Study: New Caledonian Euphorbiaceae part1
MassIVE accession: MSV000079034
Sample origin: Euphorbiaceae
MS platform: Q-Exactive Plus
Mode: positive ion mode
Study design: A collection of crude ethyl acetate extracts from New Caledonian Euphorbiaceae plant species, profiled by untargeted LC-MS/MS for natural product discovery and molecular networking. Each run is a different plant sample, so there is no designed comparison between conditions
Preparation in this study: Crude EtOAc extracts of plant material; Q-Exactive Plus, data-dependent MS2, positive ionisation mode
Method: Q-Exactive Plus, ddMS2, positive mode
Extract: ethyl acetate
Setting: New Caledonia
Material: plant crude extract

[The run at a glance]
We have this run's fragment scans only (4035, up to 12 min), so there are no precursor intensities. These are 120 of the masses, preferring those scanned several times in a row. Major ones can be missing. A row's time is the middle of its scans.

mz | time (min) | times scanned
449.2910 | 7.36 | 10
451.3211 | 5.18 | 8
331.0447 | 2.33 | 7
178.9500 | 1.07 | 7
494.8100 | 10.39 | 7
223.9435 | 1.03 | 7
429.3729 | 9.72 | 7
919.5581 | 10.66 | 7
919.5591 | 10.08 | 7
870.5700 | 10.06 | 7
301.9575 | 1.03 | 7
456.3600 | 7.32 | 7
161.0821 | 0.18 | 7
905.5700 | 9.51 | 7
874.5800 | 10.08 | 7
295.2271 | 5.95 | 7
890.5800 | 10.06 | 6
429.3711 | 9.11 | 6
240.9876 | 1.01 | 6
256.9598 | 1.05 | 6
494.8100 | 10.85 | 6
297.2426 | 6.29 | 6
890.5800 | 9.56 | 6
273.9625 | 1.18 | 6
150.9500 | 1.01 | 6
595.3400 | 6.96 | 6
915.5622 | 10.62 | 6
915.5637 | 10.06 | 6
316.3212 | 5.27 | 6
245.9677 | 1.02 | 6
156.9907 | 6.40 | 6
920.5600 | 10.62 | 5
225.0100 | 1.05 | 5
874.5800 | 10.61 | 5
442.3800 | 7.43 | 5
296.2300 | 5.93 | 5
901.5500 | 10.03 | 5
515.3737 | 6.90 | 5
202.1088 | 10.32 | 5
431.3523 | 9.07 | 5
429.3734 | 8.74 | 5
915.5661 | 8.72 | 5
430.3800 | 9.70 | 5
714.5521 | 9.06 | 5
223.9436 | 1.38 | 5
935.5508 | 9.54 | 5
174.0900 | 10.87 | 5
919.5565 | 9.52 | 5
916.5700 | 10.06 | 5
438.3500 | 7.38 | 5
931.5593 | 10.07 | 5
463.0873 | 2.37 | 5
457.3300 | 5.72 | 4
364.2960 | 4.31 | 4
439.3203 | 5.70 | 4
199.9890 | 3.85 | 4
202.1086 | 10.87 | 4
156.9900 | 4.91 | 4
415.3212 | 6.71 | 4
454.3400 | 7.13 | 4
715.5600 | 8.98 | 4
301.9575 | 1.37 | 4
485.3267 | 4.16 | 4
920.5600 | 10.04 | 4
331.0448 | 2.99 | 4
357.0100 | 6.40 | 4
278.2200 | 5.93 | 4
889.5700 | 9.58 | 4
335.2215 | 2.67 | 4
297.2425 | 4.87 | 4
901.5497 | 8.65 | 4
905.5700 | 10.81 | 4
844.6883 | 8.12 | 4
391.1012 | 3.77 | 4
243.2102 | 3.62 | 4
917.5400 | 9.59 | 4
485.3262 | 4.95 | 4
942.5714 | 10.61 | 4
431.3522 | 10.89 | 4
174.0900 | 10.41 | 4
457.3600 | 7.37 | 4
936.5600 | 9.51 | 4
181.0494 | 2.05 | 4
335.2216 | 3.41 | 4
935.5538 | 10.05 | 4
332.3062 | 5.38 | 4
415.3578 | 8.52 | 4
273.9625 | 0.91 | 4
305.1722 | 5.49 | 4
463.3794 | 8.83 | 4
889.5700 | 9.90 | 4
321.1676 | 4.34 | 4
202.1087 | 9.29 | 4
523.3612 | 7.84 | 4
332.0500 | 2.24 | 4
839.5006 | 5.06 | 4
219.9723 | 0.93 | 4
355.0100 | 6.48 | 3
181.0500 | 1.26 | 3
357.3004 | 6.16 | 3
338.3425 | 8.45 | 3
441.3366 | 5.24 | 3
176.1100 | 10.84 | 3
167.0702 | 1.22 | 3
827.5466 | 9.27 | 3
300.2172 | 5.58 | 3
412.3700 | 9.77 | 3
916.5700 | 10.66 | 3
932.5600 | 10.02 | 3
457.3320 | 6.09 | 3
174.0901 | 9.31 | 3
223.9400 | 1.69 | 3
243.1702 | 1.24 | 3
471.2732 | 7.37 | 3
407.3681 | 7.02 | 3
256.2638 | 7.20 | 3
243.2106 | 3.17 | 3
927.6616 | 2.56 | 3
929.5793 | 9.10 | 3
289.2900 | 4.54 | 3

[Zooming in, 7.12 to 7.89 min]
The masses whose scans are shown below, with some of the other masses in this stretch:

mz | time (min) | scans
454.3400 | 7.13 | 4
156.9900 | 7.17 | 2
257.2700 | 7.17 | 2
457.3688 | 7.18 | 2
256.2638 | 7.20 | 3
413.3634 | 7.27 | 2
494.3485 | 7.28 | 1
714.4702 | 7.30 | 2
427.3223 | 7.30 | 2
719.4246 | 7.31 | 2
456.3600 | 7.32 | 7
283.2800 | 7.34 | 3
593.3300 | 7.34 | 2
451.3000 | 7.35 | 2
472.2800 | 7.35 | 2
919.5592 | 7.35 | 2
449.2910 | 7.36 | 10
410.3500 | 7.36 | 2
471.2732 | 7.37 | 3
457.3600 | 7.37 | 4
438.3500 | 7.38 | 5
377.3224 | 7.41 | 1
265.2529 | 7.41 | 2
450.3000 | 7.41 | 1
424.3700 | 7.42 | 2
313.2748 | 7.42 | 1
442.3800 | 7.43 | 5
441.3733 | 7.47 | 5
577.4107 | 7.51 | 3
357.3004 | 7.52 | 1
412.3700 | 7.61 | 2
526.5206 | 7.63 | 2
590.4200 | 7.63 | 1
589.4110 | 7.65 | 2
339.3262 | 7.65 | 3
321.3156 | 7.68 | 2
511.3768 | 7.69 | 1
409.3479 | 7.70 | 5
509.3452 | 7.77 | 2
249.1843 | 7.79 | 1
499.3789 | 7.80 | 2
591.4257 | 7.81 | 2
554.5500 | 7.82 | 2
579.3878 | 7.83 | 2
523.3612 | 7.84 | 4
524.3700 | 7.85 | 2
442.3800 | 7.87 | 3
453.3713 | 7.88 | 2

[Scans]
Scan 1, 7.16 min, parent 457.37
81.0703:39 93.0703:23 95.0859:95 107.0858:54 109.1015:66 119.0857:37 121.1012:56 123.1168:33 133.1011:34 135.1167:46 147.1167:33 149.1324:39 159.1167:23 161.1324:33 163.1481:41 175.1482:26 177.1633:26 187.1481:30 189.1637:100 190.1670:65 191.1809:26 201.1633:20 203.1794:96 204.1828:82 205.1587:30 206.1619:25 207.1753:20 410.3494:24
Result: Level 3: C30H48O3 | [M+H]+ | Ursolic acid or isomer | CC1CCC2(C(=O)O)CCC3(C)C(=CCC4C5(C)CCC(O)C(C)(C)C5CCC43C)C2C1C Ambiguous: Oleanolic acid (CC1(C)CCC2(C(=O)O)CCC3(C)C(=CCC4C5(C)CCC(O)C(C)(C)C5CCC43C)C2C1) fits too.
Annotated peaks:
m/z 207.1753 C14H23O+
m/z 203.1794 C15H23+
m/z 201.1633 C15H21+
m/z 189.1637 C14H21+
m/z 187.1481 C14H19+
m/z 177.1633 C13H21+
m/z 175.1482 C13H19+
m/z 163.1481 C12H19+
m/z 161.1324 C12H17+
m/z 159.1167 C12H15+
m/z 149.1324 C11H17+
m/z 119.0857 C9H11+
m/z 109.1015 C8H13+
m/z 107.0858 C8H11+
m/z 95.0859 C7H11+
m/z 93.0703 C7H9+
m/z 81.0703 C6H9+

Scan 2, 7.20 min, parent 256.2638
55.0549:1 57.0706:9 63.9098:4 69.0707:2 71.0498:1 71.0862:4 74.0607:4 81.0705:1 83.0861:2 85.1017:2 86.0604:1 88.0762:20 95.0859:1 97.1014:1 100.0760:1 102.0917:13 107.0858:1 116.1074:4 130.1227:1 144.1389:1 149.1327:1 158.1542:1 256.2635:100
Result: [M+H]+, C16H33NO, CCCCCCCCCCCCCCCC(N)=O, Palmitamide [level 2] Shorthand FA 16:0 amide. Chain, branch and double-bond positions are not determined.
Annotated peaks:
m/z 256.2635 C16H34NO+ precursor
m/z 158.1542 C9H20NO+
m/z 144.1389 C8H18NO+
m/z 130.1227 C7H16NO+
m/z 116.1074 C6H14NO+
m/z 102.0917 C5H12NO+
m/z 100.0760 C5H10NO+
m/z 97.1014 C7H13+
m/z 95.0859 C7H11+
m/z 88.0762 C4H10NO+
m/z 86.0604 C4H8NO+
m/z 85.1017 C6H13+
m/z 83.0861 C6H11+
m/z 81.0705 C6H9+
m/z 74.0607 C3H8NO+
m/z 71.0862 C5H11+
m/z 71.0498 C4H7O+
m/z 69.0707 C5H9+
m/z 57.0706 C4H9+
m/z 55.0549 C4H7+

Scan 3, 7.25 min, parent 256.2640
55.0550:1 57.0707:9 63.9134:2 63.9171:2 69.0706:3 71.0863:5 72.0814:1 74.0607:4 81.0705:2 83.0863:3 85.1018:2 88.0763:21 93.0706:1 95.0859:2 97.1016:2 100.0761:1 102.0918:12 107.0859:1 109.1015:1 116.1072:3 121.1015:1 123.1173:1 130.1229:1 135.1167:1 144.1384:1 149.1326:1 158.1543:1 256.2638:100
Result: C16H33NO, seen as [M+H]+. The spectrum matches Palmitamide, CCCCCCCCCCCCCCCC(N)=O (MSI level 2). Chain, branch and double-bond positions are not determined.
Annotated peaks:
m/z 256.2638 C16H34NO+ precursor
m/z 144.1384 C8H18NO+
m/z 130.1229 C7H16NO+
m/z 116.1072 C6H14NO+
m/z 109.1015 C8H13+
m/z 107.0859 C8H11+
m/z 102.0918 C5H12NO+
m/z 100.0761 C5H10NO+
m/z 97.1016 C7H13+
m/z 95.0859 C7H11+
m/z 93.0706 C7H9+
m/z 88.0763 C4H10NO+
m/z 85.1018 C6H13+
m/z 83.0863 C6H11+
m/z 81.0705 C6H9+
m/z 74.0607 C3H8NO+
m/z 72.0814 C4H10N+
m/z 71.0863 C5H11+
m/z 69.0706 C5H9+
m/z 57.0707 C4H9+
m/z 55.0550 C4H7+

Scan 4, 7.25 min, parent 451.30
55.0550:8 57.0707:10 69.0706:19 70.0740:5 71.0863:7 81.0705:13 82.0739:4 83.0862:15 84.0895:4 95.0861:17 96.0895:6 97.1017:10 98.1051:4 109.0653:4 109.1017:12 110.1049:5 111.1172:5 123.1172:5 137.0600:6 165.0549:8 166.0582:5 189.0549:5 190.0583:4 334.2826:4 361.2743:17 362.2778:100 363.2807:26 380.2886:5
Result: Fragments with one fitting formula: 109.1017 C8H13+, 97.1017 C7H13+, 95.0861 C7H11+, 83.0862 C6H11+, 81.0705 C6H9+, 71.0863 C5H11+, 69.0706 C5H9+.

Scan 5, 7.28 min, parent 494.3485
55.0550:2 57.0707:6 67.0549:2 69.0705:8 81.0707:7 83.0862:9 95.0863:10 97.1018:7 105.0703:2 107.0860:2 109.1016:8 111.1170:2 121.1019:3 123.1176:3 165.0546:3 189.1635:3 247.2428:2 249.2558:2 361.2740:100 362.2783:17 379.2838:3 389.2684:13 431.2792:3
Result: Fragments with one fitting formula: 109.1016 C8H13+, 97.1018 C7H13+, 95.0863 C7H11+, 83.0862 C6H11+, 81.0707 C6H9+, 69.0705 C5H9+, 57.0707 C4H9+.

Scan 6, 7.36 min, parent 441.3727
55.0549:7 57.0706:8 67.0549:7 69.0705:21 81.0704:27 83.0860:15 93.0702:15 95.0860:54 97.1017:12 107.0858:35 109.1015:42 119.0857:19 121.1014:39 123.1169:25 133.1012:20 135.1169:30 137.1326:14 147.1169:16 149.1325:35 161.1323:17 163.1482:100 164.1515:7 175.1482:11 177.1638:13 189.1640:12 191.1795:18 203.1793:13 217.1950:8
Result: Tentative: 22-Hydoxy-2-hopen-1-one (C30H48O2, [M+H]+), CC(C)(O)C1CCC2(C)C1CCC1(C)C2CCC2C3(C)C(=O)C=CC(C)(C)C3CCC21C, or a close isomer.
Annotated peaks:
m/z 217.1950 C16H25+
m/z 203.1793 C15H23+
m/z 191.1795 C14H23+
m/z 189.1640 C14H21+
m/z 177.1638 C13H21+
m/z 175.1482 C13H19+
m/z 163.1482 C12H19+
m/z 161.1323 C12H17+
m/z 149.1325 C11H17+
m/z 137.1326 C10H17+
m/z 119.0857 C9H11+
m/z 109.1015 C8H13+
m/z 107.0858 C8H11+
m/z 95.0860 C7H11+
m/z 93.0702 C7H9+
m/z 83.0860 C6H11+
m/z 81.0704 C6H9+
m/z 69.0705 C5H9+
m/z 67.0549 C5H7+

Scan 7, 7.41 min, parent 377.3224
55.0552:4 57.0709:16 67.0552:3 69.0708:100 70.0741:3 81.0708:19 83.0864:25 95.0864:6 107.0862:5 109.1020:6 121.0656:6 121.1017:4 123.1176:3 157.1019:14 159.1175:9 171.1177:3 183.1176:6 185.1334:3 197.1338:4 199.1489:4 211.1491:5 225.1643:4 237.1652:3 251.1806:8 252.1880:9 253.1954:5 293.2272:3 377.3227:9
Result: Fragments with one fitting formula: 159.1175 C12H15+, 157.1019 C12H13+, 121.0656 C8H9O+, 109.1020 C8H13+.

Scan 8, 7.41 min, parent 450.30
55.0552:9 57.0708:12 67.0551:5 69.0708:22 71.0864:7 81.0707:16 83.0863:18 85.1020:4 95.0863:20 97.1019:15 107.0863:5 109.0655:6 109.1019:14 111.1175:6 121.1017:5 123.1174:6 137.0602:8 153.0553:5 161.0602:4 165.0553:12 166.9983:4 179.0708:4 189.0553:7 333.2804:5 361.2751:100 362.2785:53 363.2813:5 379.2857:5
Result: Fragments with one fitting formula: 137.0602 C8H9O2+, 111.1175 C8H15+, 109.1019 C8H13+, 109.0655 C7H9O+, 97.1019 C7H13+, 95.0863 C7H11+, 83.0863 C6H11+, 81.0707 C6H9+.

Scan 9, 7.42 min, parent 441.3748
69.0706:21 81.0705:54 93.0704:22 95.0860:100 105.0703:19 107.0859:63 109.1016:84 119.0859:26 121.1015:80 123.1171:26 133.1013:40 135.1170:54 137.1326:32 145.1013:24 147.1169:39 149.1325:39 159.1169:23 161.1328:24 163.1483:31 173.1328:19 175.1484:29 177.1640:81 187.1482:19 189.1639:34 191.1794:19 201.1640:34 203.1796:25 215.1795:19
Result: Formula C30H48O2, ion [M+H]+. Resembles 22-Hydoxy-2-hopen-1-one (CC(C)(O)C1CCC2(C)C1CCC1(C)C2CCC2C3(C)C(=O)C=CC(C)(C)C3CCC21C) but not peak for peak; possibly an isomer. Ambiguous: Soyaspongenol C (CC1(C)C=CC2(C)CCC3(C)C(=CCC4C5(C)CCC(O)C(C)(CO)C5CCC43C)C2C1) fits too.
Annotated peaks:
m/z 215.1795 C16H23+
m/z 203.1796 C15H23+
m/z 201.1640 C15H21+
m/z 191.1794 C14H23+
m/z 189.1639 C14H21+
m/z 187.1482 C14H19+
m/z 177.1640 C13H21+
m/z 175.1484 C13H19+
m/z 173.1328 C13H17+
m/z 163.1483 C12H19+
m/z 161.1328 C12H17+
m/z 159.1169 C12H15+
m/z 149.1325 C11H17+
m/z 145.1013 C11H13+
m/z 137.1326 C10H17+
m/z 119.0859 C9H11+
m/z 109.1016 C8H13+
m/z 107.0859 C8H11+
m/z 105.0703 C8H9+
m/z 95.0860 C7H11+
m/z 93.0704 C7H9+
m/z 81.0705 C6H9+
m/z 69.0706 C5H9+

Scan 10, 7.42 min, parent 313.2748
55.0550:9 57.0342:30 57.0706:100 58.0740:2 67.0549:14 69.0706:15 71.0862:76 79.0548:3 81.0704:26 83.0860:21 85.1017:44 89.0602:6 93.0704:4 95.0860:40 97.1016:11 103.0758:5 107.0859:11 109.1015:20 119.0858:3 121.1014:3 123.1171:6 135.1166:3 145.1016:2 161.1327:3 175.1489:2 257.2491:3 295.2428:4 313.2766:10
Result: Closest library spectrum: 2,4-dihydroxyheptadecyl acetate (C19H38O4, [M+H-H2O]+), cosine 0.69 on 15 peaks; too weak to name it. Fragments with one fitting formula: 109.1015 C8H13+, 107.0859 C8H11+, 103.0758 C5H11O2+, 97.1016 C7H13+, 95.0860 C7H11+, 89.0602 C4H9O2+, 85.1017 C6H13+, 83.0860 C6H11+, 81.0704 C6H9+, 71.0862 C5H11+, 69.0706 C5H9+, 67.0549 C5H7+, 57.0706 C4H9+, 57.0342 C3H5O+, 55.0550 C4H7+.

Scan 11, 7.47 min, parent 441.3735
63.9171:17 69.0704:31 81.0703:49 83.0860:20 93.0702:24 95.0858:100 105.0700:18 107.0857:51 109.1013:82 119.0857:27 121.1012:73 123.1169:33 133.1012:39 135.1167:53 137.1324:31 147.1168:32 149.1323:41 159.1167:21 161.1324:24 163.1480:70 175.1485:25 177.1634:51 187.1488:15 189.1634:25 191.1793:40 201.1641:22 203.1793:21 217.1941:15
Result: Tentative: 22-Hydoxy-2-hopen-1-one (C30H48O2, [M+H]+), CC(C)(O)C1CCC2(C)C1CCC1(C)C2CCC2C3(C)C(=O)C=CC(C)(C)C3CCC21C, or a close isomer.
Annotated peaks:
m/z 203.1793 C15H23+
m/z 201.1641 C15H21+
m/z 191.1793 C14H23+
m/z 189.1634 C14H21+
m/z 187.1488 C14H19+
m/z 177.1634 C13H21+
m/z 175.1485 C13H19+
m/z 163.1480 C12H19+
m/z 161.1324 C12H17+
m/z 159.1167 C12H15+
m/z 149.1323 C11H17+
m/z 137.1324 C10H17+
m/z 119.0857 C9H11+
m/z 109.1013 C8H13+
m/z 107.0857 C8H11+
m/z 105.0700 C8H9+
m/z 95.0858 C7H11+
m/z 93.0702 C7H9+
m/z 83.0860 C6H11+
m/z 81.0703 C6H9+
m/z 69.0704 C5H9+

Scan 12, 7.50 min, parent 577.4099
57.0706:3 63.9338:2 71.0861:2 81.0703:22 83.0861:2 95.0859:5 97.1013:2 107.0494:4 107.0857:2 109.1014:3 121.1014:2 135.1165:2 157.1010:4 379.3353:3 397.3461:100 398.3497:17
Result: Fragments with one fitting formula: 81.0703 C6H9+.

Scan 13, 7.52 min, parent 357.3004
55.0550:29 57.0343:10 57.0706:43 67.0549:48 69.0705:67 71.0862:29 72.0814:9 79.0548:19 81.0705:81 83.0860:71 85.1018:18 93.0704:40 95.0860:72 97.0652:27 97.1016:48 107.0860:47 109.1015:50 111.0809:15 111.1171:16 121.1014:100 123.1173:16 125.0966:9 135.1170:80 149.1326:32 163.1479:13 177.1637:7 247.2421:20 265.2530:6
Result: Lipid MG 18:1 (C21H40O4, [M+H]+), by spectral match.
Annotated peaks:
m/z 265.2530 C18H33O+
m/z 247.2421 C18H31+
m/z 177.1637 C13H21+
m/z 163.1479 C12H19+
m/z 149.1326 C11H17+
m/z 125.0966 C8H13O+
m/z 111.1171 C8H15+
m/z 111.0809 C7H11O+
m/z 109.1015 C8H13+
m/z 107.0860 C8H11+
m/z 97.1016 C7H13+
m/z 97.0652 C6H9O+
m/z 95.0860 C7H11+
m/z 93.0704 C7H9+
m/z 85.1018 C6H13+
m/z 83.0860 C6H11+
m/z 81.0705 C6H9+
m/z 79.0548 C6H7+
m/z 71.0862 C5H11+
m/z 69.0705 C5H9+
m/z 67.0549 C5H7+
m/z 57.0706 C4H9+
m/z 57.0343 C3H5O+
m/z 55.0550 C4H7+

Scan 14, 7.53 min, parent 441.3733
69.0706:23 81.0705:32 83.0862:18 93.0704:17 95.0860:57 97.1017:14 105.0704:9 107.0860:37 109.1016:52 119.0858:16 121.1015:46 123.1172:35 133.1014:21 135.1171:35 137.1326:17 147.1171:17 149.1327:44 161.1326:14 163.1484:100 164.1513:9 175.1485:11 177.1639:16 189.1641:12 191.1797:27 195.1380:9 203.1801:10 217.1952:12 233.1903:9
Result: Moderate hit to 22-Hydoxy-2-hopen-1-one, CC(C)(O)C1CCC2(C)C1CCC1(C)C2CCC2C3(C)C(=O)C=CC(C)(C)C3CCC21C; C30H48O2 as [M+H]+. The formula is firmer than the structure.
Annotated peaks:
m/z 233.1903 C16H25O+
m/z 217.1952 C16H25+
m/z 203.1801 C15H23+
m/z 191.1797 C14H23+
m/z 189.1641 C14H21+
m/z 177.1639 C13H21+
m/z 175.1485 C13H19+
m/z 163.1484 C12H19+
m/z 161.1326 C12H17+
m/z 149.1327 C11H17+
m/z 137.1326 C10H17+
m/z 119.0858 C9H11+
m/z 109.1016 C8H13+
m/z 107.0860 C8H11+
m/z 105.0704 C8H9+
m/z 95.0860 C7H11+
m/z 93.0704 C7H9+
m/z 83.0862 C6H11+
m/z 81.0705 C6H9+
m/z 69.0706 C5H9+

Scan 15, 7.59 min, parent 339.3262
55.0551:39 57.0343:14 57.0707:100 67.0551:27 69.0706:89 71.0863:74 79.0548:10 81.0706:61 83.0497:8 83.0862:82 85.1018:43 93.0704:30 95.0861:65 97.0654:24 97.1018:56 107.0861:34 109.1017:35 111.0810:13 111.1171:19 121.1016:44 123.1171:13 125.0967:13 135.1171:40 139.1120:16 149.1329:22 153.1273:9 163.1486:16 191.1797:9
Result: Lipid FA 22:1 (C22H42O2, [M+H]+), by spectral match. The chain is known only by its carbons and double bonds.
Annotated peaks:
m/z 163.1486 C12H19+
m/z 149.1329 C11H17+
m/z 139.1120 C9H15O+
m/z 125.0967 C8H13O+
m/z 111.1171 C8H15+
m/z 111.0810 C7H11O+
m/z 109.1017 C8H13+
m/z 107.0861 C8H11+
m/z 97.1018 C7H13+
m/z 97.0654 C6H9O+
m/z 95.0861 C7H11+
m/z 93.0704 C7H9+
m/z 85.1018 C6H13+
m/z 83.0862 C6H11+
m/z 81.0706 C6H9+
m/z 79.0548 C6H7+
m/z 71.0863 C5H11+
m/z 69.0706 C5H9+
m/z 67.0551 C5H7+
m/z 57.0707 C4H9+
m/z 57.0343 C3H5O+
m/z 55.0551 C4H7+

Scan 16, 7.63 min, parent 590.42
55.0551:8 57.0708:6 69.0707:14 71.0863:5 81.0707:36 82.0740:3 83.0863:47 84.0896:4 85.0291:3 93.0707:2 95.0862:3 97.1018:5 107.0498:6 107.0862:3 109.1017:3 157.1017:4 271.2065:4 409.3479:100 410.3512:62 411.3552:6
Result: Fragments with one fitting formula: 107.0498 C7H7O+, 97.1018 C7H13+, 83.0863 C6H11+, 81.0707 C6H9+.

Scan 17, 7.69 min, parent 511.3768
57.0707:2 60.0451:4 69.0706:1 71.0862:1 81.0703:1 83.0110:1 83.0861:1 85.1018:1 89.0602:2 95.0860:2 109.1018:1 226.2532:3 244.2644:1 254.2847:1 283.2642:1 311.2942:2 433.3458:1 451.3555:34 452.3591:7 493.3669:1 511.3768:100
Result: Fragments with one fitting formula: 60.0451 C2H6NO+.

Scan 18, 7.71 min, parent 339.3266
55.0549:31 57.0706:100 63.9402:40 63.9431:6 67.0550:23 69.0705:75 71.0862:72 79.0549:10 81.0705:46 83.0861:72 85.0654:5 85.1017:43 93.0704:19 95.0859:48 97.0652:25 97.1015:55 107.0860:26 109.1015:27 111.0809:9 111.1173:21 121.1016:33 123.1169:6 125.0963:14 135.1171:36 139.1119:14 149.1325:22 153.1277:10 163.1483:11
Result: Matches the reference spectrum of FA 22:1: C22H42O2, ion [M+H]+.
Annotated peaks:
m/z 163.1483 C12H19+
m/z 149.1325 C11H17+
m/z 139.1119 C9H15O+
m/z 125.0963 C8H13O+
m/z 111.1173 C8H15+
m/z 111.0809 C7H11O+
m/z 109.1015 C8H13+
m/z 107.0860 C8H11+
m/z 97.1015 C7H13+
m/z 97.0652 C6H9O+
m/z 95.0859 C7H11+
m/z 93.0704 C7H9+
m/z 85.1017 C6H13+
m/z 85.0654 C5H9O+
m/z 83.0861 C6H11+
m/z 81.0705 C6H9+
m/z 79.0549 C6H7+
m/z 71.0862 C5H11+
m/z 69.0705 C5H9+
m/z 67.0550 C5H7+
m/z 57.0706 C4H9+
m/z 55.0549 C4H7+

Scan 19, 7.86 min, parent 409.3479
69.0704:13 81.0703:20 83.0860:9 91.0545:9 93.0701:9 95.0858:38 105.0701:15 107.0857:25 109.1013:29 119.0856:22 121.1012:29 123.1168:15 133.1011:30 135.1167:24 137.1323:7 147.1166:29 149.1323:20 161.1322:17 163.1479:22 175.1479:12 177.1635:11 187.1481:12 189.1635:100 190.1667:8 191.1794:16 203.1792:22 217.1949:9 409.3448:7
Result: Fragments with one fitting formula: 163.1479 C12H19+, 161.1322 C12H17+, 149.1323 C11H17+, 137.1323 C10H17+, 119.0856 C9H11+, 109.1013 C8H13+, 107.0857 C8H11+, 105.0701 C8H9+, 95.0858 C7H11+, 93.0701 C7H9+, 91.0545 C7H7+, 83.0860 C6H11+, 81.0703 C6H9+, 69.0704 C5H9+.

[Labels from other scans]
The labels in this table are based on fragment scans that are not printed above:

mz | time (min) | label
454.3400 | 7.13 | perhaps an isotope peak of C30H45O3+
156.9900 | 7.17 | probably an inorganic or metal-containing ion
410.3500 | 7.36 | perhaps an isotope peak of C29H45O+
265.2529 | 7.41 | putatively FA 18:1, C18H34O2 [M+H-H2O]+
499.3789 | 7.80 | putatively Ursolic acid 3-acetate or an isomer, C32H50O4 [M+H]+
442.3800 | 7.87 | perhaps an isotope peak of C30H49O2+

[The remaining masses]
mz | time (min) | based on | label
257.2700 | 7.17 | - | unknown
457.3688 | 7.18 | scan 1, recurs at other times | tentatively Ursolic acid or an isomer, C30H48O3 [M+H]+ (perhaps background, or a peak's tail)
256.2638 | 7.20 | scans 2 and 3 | putatively Palmitamide or an isomer, C16H33NO [M+H]+, usually a lab contaminant
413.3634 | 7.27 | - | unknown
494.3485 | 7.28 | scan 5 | unknown
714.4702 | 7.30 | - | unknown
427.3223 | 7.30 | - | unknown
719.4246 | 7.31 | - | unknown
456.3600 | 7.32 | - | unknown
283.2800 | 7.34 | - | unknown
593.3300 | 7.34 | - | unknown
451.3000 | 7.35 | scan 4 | unknown
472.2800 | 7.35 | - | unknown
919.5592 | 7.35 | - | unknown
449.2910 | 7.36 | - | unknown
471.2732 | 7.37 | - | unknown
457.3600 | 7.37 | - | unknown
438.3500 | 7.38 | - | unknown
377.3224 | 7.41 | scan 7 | unknown
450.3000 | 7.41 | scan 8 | unknown
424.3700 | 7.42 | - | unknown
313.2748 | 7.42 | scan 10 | unknown
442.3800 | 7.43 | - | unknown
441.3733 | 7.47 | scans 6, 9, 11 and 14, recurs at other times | tentatively 22-Hydoxy-2-hopen-1-one or an isomer, C30H48O2 [M+H]+ (perhaps background, or a peak's tail)
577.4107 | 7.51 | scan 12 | unknown
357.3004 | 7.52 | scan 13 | putatively MG 18:1, C21H40O4 [M+H]+
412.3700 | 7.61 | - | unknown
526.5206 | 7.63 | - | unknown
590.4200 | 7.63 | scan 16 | unknown
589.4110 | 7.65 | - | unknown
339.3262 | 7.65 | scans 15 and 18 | putatively FA 22:1, C22H42O2 [M+H]+
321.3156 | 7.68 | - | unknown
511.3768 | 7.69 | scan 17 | unknown
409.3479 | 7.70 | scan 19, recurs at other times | unknown (perhaps background, or a peak's tail)
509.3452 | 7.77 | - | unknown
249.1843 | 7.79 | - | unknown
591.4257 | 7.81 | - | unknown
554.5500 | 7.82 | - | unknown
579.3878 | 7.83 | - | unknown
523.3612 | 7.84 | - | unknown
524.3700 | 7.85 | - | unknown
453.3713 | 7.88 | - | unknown